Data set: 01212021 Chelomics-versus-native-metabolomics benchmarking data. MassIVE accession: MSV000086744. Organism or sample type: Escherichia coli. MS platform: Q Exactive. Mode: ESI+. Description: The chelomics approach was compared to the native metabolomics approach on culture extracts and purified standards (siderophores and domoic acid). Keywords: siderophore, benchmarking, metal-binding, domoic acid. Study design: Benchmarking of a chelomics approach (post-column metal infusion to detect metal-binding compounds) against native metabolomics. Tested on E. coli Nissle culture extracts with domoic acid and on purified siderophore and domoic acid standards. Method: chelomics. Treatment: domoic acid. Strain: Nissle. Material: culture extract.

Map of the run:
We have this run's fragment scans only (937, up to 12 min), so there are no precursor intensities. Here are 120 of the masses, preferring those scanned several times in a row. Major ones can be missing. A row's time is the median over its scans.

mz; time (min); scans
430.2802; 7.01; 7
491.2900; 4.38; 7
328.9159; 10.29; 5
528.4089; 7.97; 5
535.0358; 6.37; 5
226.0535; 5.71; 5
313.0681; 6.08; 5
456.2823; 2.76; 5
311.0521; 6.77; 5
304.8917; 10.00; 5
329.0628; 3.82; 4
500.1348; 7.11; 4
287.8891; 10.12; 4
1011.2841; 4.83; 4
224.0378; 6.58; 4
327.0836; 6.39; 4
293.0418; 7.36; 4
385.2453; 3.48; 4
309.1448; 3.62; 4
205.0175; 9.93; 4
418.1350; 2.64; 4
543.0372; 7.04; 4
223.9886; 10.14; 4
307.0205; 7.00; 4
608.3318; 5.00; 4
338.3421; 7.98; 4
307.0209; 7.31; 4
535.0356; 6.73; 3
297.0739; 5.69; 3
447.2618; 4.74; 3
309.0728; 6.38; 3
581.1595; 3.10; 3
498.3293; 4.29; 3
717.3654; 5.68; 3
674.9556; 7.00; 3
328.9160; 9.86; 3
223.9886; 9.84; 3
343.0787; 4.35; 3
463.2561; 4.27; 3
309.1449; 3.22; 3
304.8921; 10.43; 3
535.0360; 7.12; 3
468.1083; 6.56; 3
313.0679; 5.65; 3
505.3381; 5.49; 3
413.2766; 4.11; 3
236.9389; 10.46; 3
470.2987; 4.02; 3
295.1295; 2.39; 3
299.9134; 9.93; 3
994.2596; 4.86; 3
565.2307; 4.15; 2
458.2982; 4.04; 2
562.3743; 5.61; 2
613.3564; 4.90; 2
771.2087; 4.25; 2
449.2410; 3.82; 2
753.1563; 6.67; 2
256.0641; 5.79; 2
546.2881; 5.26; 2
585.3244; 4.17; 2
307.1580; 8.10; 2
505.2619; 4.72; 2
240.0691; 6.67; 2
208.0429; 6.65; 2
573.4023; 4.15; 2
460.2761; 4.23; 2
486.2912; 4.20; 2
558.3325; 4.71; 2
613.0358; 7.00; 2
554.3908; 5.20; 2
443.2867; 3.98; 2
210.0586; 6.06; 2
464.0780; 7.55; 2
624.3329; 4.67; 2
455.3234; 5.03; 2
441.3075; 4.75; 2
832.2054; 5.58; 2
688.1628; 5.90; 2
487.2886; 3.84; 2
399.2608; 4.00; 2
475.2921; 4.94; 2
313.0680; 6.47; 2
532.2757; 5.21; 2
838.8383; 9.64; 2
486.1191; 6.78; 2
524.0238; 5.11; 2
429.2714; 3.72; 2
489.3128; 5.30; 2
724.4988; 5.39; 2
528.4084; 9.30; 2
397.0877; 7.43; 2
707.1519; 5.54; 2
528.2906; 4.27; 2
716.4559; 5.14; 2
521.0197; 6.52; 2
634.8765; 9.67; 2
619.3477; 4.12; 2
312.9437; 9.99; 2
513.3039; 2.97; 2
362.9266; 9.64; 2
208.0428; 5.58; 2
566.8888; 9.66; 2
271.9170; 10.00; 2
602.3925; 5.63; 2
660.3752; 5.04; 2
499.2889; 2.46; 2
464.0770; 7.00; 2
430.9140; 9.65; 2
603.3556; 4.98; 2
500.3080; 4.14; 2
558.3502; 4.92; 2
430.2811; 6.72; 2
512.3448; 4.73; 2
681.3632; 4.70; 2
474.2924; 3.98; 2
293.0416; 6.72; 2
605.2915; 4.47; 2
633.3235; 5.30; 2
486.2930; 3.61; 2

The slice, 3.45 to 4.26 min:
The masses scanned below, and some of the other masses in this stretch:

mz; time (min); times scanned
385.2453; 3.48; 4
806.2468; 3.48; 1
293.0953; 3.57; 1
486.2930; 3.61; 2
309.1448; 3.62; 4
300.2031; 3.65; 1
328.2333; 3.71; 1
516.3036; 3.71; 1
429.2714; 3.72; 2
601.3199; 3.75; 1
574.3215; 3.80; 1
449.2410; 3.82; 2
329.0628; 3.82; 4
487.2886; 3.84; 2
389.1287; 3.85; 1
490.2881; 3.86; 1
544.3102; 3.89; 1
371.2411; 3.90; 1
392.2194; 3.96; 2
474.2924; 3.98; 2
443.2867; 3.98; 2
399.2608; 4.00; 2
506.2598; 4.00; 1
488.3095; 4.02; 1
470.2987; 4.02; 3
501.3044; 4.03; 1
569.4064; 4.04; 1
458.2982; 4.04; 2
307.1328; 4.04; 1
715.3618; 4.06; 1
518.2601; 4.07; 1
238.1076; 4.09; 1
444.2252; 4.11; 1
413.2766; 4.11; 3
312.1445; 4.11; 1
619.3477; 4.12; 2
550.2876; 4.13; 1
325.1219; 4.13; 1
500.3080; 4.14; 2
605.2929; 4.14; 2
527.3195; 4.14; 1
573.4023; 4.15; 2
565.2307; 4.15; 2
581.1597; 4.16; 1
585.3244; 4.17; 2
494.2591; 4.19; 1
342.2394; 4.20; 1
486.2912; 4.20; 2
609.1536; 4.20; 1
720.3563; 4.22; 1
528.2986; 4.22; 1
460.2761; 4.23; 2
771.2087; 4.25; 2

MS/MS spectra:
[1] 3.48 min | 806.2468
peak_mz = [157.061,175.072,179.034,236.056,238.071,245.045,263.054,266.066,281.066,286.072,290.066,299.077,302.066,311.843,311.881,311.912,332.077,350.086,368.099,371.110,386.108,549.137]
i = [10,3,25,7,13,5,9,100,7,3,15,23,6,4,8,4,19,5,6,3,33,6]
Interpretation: Best ion formula, uncertain: C32H44N3O21+. Confidence 0.69.
Candidates for C32H40N2O21 [M+NH4]+, with the chance of each:
  O=C(NC(COC(=O)C(CO)NC(=O)c1cc(C2OC(CO)C(O)C(O)C2O)cc(O)c1O)C(=O)O)c1cc(C2OC(CO)C(O)C(O)C2O)cc(O)c1O (0.43)
  other (0.57)
Fragment ions:
  549.137 = C24H25N2O13+
  386.108 = C16H20NO10+
  368.099 = C16H18NO9+
  350.086 = C16H16NO8+
  332.077 = C16H14NO7+
  302.066 = C15H12NO6+
  299.077 = C13H15O8+
  290.066 = C14H12NO6+
  281.066 = C13H13O7+
  266.066 = C12H12NO6+
  245.045 = C13H9O5+
  238.071 = C11H12NO5+
  236.056 = C11H10NO5+
  179.034 = C9H7O4+
  157.061 = C6H9N2O3+

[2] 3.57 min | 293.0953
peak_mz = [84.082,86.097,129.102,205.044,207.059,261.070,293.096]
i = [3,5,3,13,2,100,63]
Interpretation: Best ion formula, uncertain: C14H17N2O3S+. Confidence 0.78.
Candidates for C14H16N2O3S [M+H]+, with the chance of each:
  COC(=O)C(C)Sc1nccn1-c1cccc(OC)c1 (0.25)
  COC(=O)C(C)Sc1nccn1-c1ccc(OC)cc1 (0.04)
  other (0.71)
Fragment ions:
  293.096 = precursor
  261.070 = C13H13N2O2S+ (CH4O lost)
  205.044 = C10H9N2OS+ (C4H8O2 lost)
  86.097 = C5H12N+

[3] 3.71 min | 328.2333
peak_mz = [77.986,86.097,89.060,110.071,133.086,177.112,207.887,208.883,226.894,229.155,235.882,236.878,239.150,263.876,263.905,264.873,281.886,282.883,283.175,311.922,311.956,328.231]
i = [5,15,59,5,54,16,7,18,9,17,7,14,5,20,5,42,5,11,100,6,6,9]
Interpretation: Best ion formula, uncertain: C14H34NO7+. Confidence 0.71.
Candidates for C14H30O7 [M+NH4]+, with the chance of each:
  CCOCCOCCOCCOCCOCCOCCO (0.28)
  CCC(O)COCCOCCOCCOCCOCCO (0.07)
  other (0.65)
Fragment ions:
  328.231 = precursor
  283.175 = C12H27O7+ (C2H7N lost)
  239.150 = C10H23O6+ (C4H11NO lost)
  177.112 = C8H17O4+
  133.086 = C6H13O3+
  89.060 = C4H9O2+

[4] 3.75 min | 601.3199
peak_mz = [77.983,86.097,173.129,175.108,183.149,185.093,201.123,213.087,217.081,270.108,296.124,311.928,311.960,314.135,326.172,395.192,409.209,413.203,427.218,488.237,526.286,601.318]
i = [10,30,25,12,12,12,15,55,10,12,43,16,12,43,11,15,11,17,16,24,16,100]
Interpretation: By mass alone: 173.129 C8H17N2O2+, 86.097 C5H12N+. Possible markers: 86.097 (leucine or isoleucine immonium). Candidate ion formulas, none certain: C26H45N6O10+, score 0.16.

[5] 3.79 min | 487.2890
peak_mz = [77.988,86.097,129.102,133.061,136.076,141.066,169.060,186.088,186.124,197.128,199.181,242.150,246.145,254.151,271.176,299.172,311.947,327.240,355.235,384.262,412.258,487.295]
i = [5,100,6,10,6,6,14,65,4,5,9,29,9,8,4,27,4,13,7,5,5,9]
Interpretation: Likely formula C21H38N6O7 ([M+H]+, ion C21H39N6O7+). Confidence 0.84.
Fragment ions:
  355.235 = C17H31N4O4+ (C4H8N2O3 lost)
  327.240 = C16H31N4O3+ (C5H8N2O4 lost)
  299.172 = C13H23N4O4+ (C8H16N2O3 lost)
  271.176 = C12H23N4O3+
  254.151 = C12H20N3O3+
  246.145 = C10H20N3O4+
  242.150 = C11H20N3O3+
  199.181 = C11H23N2O+
  197.128 = C10H17N2O2+
  186.088 = C7H12N3O3+
  169.060 = C7H9N2O3+
  141.066 = C6H9N2O2+
  136.076 = C8H10NO+
  133.061 = C4H9N2O3+
  129.102 = C6H13N2O+
  86.097 = C5H12N+

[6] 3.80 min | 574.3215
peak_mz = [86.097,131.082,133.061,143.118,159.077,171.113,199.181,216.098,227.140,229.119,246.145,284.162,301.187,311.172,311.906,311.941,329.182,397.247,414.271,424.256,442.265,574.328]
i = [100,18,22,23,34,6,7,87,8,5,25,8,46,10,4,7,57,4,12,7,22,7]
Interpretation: Likely formula C24H43N7O9 ([M+H]+, ion C24H44N7O9+). Confidence 0.76.
Fragment ions:
  442.265 = C20H36N5O6+ (C4H8N2O3 lost)
  329.182 = C14H25N4O5+
  311.172 = C14H23N4O4+
  301.187 = C13H25N4O4+
  246.145 = C10H20N3O4+
  229.119 = C10H17N2O4+
  227.140 = C11H19N2O3+
  216.098 = C8H14N3O4+
  199.181 = C11H23N2O+
  171.113 = C8H15N2O2+
  159.077 = C6H11N2O3+
  143.118 = C7H15N2O+
  133.061 = C4H9N2O3+
  131.082 = C5H11N2O2+
  86.097 = C5H12N+

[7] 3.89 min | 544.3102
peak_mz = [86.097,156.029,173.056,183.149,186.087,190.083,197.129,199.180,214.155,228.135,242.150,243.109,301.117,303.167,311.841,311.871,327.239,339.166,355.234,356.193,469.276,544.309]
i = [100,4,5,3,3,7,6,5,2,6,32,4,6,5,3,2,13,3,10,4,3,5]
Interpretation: Likely formula C23H41N7O8 ([M+H]+, ion C23H42N7O8+). A better scan would help confirm this. Confidence 0.83.
Fragment ions:
  544.309 = precursor
  356.193 = C15H26N5O5+ (C8H16N2O3 lost)
  327.239 = C16H31N4O3+
  303.167 = C12H23N4O5+
  242.150 = C11H20N3O3+
  228.135 = C10H18N3O3+
  199.180 = C11H23N2O+
  197.129 = C10H17N2O2+
  190.083 = C6H12N3O4+
  173.056 = C6H9N2O4+
  86.097 = C5H12N+

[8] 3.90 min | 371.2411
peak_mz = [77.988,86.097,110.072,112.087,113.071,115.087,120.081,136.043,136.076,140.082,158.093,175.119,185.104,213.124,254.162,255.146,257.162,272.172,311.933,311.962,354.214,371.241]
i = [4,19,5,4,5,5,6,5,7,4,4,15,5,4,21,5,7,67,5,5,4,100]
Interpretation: Tentatively Pro-Arg-Val, CC(C)C(NC(=O)C(CCCN=C(N)N)NC(=O)C1CCCN1)C(=O)O or a related isomer (C16H30N6O4, [M+H]+). Confidence 0.51.
Candidates for C16H30N6O4 [M+H]+, with the chance of each:
  Pro-Arg-Val, CC(C)C(NC(=O)C(CCCN=C(N)N)NC(=O)C1CCCN1)C(=O)O (0.37)
  other (0.63)
Fragment ions:
  371.241 = precursor
  354.214 = C16H28N5O4+ (NH3 lost)
  272.172 = C11H22N5O3+ (C5H9NO lost)
  255.146 = C11H19N4O3+ (C5H12N2O lost)
  254.162 = C11H20N5O2+ (C5H11NO2 lost)
  213.124 = C10H17N2O3+ (C6H14N4O lost)
  185.104 = C7H13N4O2+ (C9H18N2O2 lost)
  175.119 = C6H15N4O2+ (C10H16N2O2 lost)
  158.093 = C6H12N3O2+
  140.082 = C6H10N3O+
  136.076 = C8H10NO+
  120.081 = C8H10N+
  115.087 = C5H11N2O+
  113.071 = C5H9N2O+
  112.087 = C5H10N3+
  110.072 = C5H8N3+
  86.097 = C5H12N+

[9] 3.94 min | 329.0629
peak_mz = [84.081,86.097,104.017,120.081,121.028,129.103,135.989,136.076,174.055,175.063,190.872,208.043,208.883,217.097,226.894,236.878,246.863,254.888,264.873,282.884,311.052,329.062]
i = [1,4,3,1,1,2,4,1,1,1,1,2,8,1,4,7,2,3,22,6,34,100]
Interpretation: Neutral losses: H2O to 311.052. By mass alone: 86.097 C5H12N+.

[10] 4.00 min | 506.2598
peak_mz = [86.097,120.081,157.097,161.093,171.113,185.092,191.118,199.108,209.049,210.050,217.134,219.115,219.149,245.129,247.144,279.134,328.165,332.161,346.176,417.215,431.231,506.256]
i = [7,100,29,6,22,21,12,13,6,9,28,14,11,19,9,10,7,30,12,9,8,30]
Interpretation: Best ion formula, uncertain: C22H37N5NaO7+. Another ion of the same compound would help confirm this. Confidence 0.72.
Fragment ions:
  506.256 = precursor
  417.215 = C21H29N4O5+
  346.176 = C18H24N3O4+
  332.161 = C17H22N3O4+
  279.134 = C14H19N2O4+
  247.144 = C14H19N2O2+
  245.129 = C14H17N2O2+
  219.149 = C13H19N2O+
  217.134 = C13H17N2O+
  199.108 = C9H15N2O3+
  191.118 = C11H15N2O+
  185.092 = C8H13N2O3+
  171.113 = C8H15N2O2+
  157.097 = C7H13N2O2+
  120.081 = C8H10N+
  86.097 = C5H12N+

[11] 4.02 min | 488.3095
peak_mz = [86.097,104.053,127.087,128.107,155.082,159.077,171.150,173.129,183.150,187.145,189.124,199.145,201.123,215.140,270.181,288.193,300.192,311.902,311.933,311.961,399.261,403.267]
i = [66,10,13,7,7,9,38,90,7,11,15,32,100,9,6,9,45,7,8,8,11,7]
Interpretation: By mass alone: 173.129 C8H17N2O2+, 171.150 C9H19N2O+, 159.077 C6H11N2O3+, 155.082 C7H11N2O2+, 128.107 C7H14NO+, 127.087 C6H11N2O+, 86.097 C5H12N+. Possible markers: 86.097 (leucine or isoleucine immonium).

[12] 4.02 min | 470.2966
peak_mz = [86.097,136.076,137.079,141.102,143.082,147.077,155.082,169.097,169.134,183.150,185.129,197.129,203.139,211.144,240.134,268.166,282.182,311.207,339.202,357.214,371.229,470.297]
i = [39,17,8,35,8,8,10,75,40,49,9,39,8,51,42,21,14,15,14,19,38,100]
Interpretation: Likely formula C22H39N5O6 ([M+H]+, ion C22H40N5O6+). Confidence 0.90.
Fragment ions:
  470.297 = precursor
  371.229 = C17H31N4O5+ (C5H9NO lost)
  357.214 = C16H29N4O5+ (C6H11NO lost)
  339.202 = C16H27N4O4+ (C6H13NO2 lost)
  311.207 = C15H27N4O3+ (C7H13NO3 lost)
  282.182 = C14H24N3O3+ (C8H16N2O3 lost)
  268.166 = C13H22N3O3+
  240.134 = C11H18N3O3+
  211.144 = C11H19N2O2+
  203.139 = C9H19N2O3+
  197.129 = C10H17N2O2+
  185.129 = C9H17N2O2+
  183.150 = C10H19N2O+
  169.134 = C9H17N2O+
  169.097 = C8H13N2O2+
  155.082 = C7H11N2O2+
  147.077 = C5H11N2O3+
  143.082 = C6H11N2O2+
  141.102 = C7H13N2O+
  136.076 = C8H10NO+
  86.097 = C5H12N+

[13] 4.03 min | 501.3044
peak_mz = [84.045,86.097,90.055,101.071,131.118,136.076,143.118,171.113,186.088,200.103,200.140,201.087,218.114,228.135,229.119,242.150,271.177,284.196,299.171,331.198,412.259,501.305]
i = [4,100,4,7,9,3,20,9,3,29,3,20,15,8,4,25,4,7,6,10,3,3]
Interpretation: Likely formula C22H40N6O7 ([M+H]+, ion C22H41N6O7+). Confidence 0.70.
Fragment ions:
  501.305 = precursor
  331.198 = C14H27N4O5+ (C8H14N2O2 lost)
  299.171 = C13H23N4O4+
  284.196 = C14H26N3O3+
  242.150 = C11H20N3O3+
  228.135 = C10H18N3O3+
  218.114 = C8H16N3O4+
  201.087 = C8H13N2O4+
  200.103 = C8H14N3O3+
  171.113 = C8H15N2O2+
  143.118 = C7H15N2O+
  131.118 = C6H15N2O+
  101.071 = C4H9N2O+
  86.097 = C5H12N+
  84.045 = C4H6NO+

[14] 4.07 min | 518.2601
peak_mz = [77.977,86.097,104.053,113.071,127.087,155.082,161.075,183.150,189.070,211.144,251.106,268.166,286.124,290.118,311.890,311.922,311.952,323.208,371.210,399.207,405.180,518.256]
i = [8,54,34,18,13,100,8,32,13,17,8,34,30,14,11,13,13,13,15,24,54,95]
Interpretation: By mass alone: 155.082 C7H11N2O2+, 127.087 C6H11N2O+, 113.071 C5H9N2O+, 86.097 C5H12N+. Possible markers: 86.097 (leucine or isoleucine immonium).

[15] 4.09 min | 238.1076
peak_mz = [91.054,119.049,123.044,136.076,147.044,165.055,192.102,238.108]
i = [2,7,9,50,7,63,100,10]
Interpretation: Likely 3-(4-hydroxyphenyl)-2-(2-oxopropylamino)propanoic acid, CC(=O)CNC(Cc1ccc(O)cc1)C(=O)O (C12H15NO4, [M+H]+). Confidence 0.72. Likely class: Carboxylic acids and derivatives.
Candidates for C12H15NO4 [M+H]+, with the chance of each:
  3-(4-hydroxyphenyl)-2-(2-oxopropylamino)propanoic acid, CC(=O)CNC(Cc1ccc(O)cc1)C(=O)O (0.72)
  other (0.28)
Fragment ions:
  238.108 = precursor
  192.102 = C11H14NO2+ (CH2O2 lost)
  165.055 = C9H9O3+ (C3H7NO lost)
  147.044 = C9H7O2+ (C3H9NO2 lost)
  136.076 = C8H10NO+ tyrosine immonium
  123.044 = C7H7O2+ (C5H9NO2 lost)
  119.049 = C8H7O+ (C4H9NO3 lost)

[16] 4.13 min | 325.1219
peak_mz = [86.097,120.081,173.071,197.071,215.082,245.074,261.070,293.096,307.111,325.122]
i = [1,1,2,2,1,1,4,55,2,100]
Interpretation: Likely formula C15H20N2O4S ([M+H]+, ion C15H21N2O4S+). Confidence 0.86.
Fragment ions:
  325.122 = precursor
  293.096 = C14H17N2O3S+ (CH4O lost)
  261.070 = C13H13N2O2S+

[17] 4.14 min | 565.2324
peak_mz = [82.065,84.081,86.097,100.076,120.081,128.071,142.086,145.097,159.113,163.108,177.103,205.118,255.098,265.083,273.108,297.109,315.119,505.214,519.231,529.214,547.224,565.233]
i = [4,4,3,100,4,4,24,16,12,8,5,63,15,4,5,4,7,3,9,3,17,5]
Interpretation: By mass alone: 163.108 C6H15N2O3+, 159.113 C7H15N2O2+, 145.097 C6H13N2O2+, 142.086 C7H12NO2+, 100.076 C5H10NO+. Candidate ion formulas, none certain: C34H33N2O6+, score 0.28.

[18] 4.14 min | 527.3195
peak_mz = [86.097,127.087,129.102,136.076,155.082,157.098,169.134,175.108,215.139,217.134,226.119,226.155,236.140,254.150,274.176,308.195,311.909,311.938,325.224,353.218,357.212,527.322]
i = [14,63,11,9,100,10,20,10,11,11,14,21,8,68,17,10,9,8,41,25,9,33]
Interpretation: Best ion formula, uncertain: C24H43N6O7+. Another ion of the same compound would help confirm this. Confidence 0.79.
Fragment ions:
  527.322 = precursor
  353.218 = C17H29N4O4+ (C7H14N2O3 lost)
  274.176 = C12H24N3O4+
  254.150 = C12H20N3O3+
  236.140 = C12H18N3O2+
  226.155 = C11H20N3O2+
  226.119 = C10H16N3O3+
  217.134 = C13H17N2O+
  215.139 = C10H19N2O3+
  175.108 = C7H15N2O3+
  169.134 = C9H17N2O+
  157.098 = C7H13N2O2+
  155.082 = C7H11N2O2+
  136.076 = C8H10NO+
  129.102 = C6H13N2O+
  127.087 = C6H11N2O+
  86.097 = C5H12N+

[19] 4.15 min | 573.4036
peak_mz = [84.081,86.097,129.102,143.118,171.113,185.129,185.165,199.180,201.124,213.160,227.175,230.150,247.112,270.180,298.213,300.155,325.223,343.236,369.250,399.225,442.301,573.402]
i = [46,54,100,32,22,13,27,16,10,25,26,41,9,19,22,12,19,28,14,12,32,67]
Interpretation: By mass alone: 171.113 C8H15N2O2+, 143.118 C7H15N2O+, 129.102 C6H13N2O+, 86.097 C5H12N+, 84.081 C5H10N+. Possible markers: 86.097 (leucine or isoleucine immonium), 84.081 (lysine or pipecolate immonium).

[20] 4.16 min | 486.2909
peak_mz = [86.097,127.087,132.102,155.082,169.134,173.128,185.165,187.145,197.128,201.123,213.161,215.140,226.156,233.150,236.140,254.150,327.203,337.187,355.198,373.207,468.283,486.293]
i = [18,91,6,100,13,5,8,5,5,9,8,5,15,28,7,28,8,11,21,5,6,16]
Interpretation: Likely formula C22H39N5O7 ([M+H]+, ion C22H40N5O7+). Confidence 0.77.
Fragment ions:
  486.293 = precursor
  468.283 = C22H38N5O6+ (H2O lost)
  373.207 = C16H29N4O6+ (C6H11NO lost)
  355.198 = C16H27N4O5+ (C6H13NO2 lost)
  337.187 = C16H25N4O4+ (C6H15NO3 lost)
  327.203 = C15H27N4O4+ (C7H13NO3 lost)
  254.150 = C12H20N3O3+
  236.140 = C12H18N3O2+
  233.150 = C10H21N2O4+
  226.156 = C11H20N3O2+
  215.140 = C10H19N2O3+
  213.161 = C11H21N2O2+
  201.123 = C9H17N2O3+
  197.128 = C10H17N2O2+
  187.145 = C9H19N2O2+
  185.165 = C10H21N2O+
  173.128 = C8H17N2O2+
  169.134 = C9H17N2O+
  155.082 = C7H11N2O2+
  132.102 = C6H14NO2+
  127.087 = C6H11N2O+
  86.097 = C5H12N+

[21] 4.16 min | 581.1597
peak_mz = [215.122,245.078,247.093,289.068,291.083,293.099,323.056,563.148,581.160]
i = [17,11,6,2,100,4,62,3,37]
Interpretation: Possibly a dimer of the ion at 291.083. Candidate ion formulas, none certain: C29H29N2O9S+, score 0.50.

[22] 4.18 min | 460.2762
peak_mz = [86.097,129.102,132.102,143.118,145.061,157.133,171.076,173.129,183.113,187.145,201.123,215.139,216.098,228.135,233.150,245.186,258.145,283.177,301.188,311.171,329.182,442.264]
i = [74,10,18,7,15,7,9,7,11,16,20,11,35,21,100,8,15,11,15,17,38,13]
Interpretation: Likely formula C20H37N5O7 ([M+H]+, ion C20H38N5O7+). Confidence 0.90.
Fragment ions:
  329.182 = C14H25N4O5+ (C6H13NO2 lost)
  311.171 = C14H23N4O4+ (C6H15NO3 lost)
  301.188 = C13H25N4O4+ (C7H13NO3 lost)
  283.177 = C13H23N4O3+ (C7H15NO4 lost)
  258.145 = C11H20N3O4+
  245.186 = C12H25N2O3+
  233.150 = C10H21N2O4+
  228.135 = C10H18N3O3+
  216.098 = C8H14N3O4+
  215.139 = C10H19N2O3+
  201.123 = C9H17N2O3+
  187.145 = C9H19N2O2+
  183.113 = C9H15N2O2+
  173.129 = C8H17N2O2+
  171.076 = C7H11N2O3+
  157.133 = C8H17N2O+
  145.061 = C5H9N2O3+
  143.118 = C7H15N2O+
  132.102 = C6H14NO2+
  129.102 = C6H13N2O+
  86.097 = C5H12N+

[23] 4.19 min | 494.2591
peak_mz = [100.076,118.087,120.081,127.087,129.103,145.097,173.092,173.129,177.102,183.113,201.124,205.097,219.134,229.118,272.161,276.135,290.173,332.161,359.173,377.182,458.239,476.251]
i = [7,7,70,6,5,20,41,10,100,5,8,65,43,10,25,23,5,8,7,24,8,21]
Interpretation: Likely formula C23H35N5O7 ([M+H]+, ion C23H36N5O7+). Confidence 0.83.
Candidates for C23H35N5O7 [M+H]+, with the chance of each:
  CC(NC(=O)C(Cc1ccccc1)NC(=O)CN)C(=O)NC(C(=O)NC(C(=O)O)C(C)C)C(C)O (in silico) (0.15)
  other (0.85)
Fragment ions:
  476.251 = C23H34N5O6+ (H2O lost)
  458.239 = C23H32N5O5+ (2 H2O lost)
  377.182 = C18H25N4O5+ (C5H11NO2 lost)
  332.161 = C17H22N3O4+ (C6H14N2O3 lost)
  276.135 = C14H18N3O3+
  272.161 = C12H22N3O4+
  229.118 = C10H17N2O4+
  219.134 = C9H19N2O4+
  205.097 = C11H13N2O2+
  201.124 = C9H17N2O3+
  183.113 = C9H15N2O2+
  177.102 = C10H13N2O+
  173.129 = C8H17N2O2+
  173.092 = C7H13N2O3+
  145.097 = C6H13N2O2+
  129.103 = C6H13N2O+
  127.087 = C6H11N2O+
  120.081 = C8H10N+
  118.087 = C5H12NO2+
  100.076 = C5H10NO+

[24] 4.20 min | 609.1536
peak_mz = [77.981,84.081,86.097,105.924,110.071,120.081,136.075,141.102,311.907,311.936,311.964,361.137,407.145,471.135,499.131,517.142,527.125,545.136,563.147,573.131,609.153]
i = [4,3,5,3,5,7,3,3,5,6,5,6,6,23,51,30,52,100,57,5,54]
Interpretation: Neutral losses: CH2O2 to 563.147, CH2O2 + H2O to 545.136. By mass alone: 120.081 C8H10N+.

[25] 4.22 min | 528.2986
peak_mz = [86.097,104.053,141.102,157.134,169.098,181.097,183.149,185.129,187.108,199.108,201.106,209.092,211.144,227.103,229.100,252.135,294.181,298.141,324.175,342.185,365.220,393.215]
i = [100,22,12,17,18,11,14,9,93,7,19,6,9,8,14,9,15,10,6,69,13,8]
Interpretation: By mass alone: 169.098 C8H13N2O2+, 157.134 C8H17N2O+, 141.102 C7H13N2O+, 86.097 C5H12N+. Possible markers: 86.097 (leucine or isoleucine immonium).

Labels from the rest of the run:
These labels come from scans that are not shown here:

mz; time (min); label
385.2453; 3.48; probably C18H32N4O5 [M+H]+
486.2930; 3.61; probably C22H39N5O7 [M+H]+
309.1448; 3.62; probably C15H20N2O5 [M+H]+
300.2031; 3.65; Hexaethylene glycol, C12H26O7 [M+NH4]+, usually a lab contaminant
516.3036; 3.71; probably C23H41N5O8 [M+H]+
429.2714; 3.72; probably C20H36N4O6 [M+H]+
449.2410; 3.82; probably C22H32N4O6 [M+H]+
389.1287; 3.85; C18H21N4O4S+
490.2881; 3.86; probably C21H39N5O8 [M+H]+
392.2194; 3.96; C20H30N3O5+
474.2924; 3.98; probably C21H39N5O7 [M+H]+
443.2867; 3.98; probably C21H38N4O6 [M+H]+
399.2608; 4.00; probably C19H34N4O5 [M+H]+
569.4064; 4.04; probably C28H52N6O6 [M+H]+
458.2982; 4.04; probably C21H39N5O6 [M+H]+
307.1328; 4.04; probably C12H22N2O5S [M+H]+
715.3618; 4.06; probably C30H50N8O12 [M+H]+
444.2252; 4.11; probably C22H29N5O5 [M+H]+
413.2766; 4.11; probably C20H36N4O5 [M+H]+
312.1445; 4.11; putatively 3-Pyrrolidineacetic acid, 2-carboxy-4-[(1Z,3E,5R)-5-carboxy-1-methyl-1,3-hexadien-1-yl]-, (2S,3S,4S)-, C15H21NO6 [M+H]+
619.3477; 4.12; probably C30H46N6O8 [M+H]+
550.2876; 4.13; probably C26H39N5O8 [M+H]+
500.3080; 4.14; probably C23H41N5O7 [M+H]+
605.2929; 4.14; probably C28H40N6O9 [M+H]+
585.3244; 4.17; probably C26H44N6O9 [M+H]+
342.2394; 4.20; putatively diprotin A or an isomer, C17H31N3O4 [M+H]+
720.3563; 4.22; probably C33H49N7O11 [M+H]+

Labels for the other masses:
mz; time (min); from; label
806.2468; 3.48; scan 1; tentatively C32H44N3O21+
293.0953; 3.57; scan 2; tentatively C14H17N2O3S+
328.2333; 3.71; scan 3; tentatively C14H34NO7+
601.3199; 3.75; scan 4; unlabelled
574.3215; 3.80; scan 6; probably C24H43N7O9 [M+H]+
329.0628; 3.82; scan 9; unlabelled
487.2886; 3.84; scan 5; probably C21H38N6O7 [M+H]+
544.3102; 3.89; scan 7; probably C23H41N7O8 [M+H]+
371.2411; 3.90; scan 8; tentatively Pro-Arg-Val or an isomer, C16H30N6O4 [M+H]+
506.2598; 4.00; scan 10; tentatively C22H37N5NaO7+
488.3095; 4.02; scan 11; unlabelled
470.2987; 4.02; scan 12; probably C22H39N5O6 [M+H]+
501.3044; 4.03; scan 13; probably C22H40N6O7 [M+H]+
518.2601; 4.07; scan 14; unlabelled
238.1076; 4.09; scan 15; likely 3-(4-hydroxyphenyl)-2-(2-oxopropylamino)propanoic acid, C12H15NO4 [M+H]+
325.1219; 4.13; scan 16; probably C15H20N2O4S [M+H]+
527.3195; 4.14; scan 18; tentatively C24H43N6O7+
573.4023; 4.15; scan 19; unlabelled
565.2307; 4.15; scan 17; unlabelled
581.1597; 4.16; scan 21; unlabelled
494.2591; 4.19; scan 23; probably C23H35N5O7 [M+H]+
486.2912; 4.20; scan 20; probably C22H39N5O7 [M+H]+
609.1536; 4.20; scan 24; unlabelled
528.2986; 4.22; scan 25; unlabelled
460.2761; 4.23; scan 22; probably C20H37N5O7 [M+H]+
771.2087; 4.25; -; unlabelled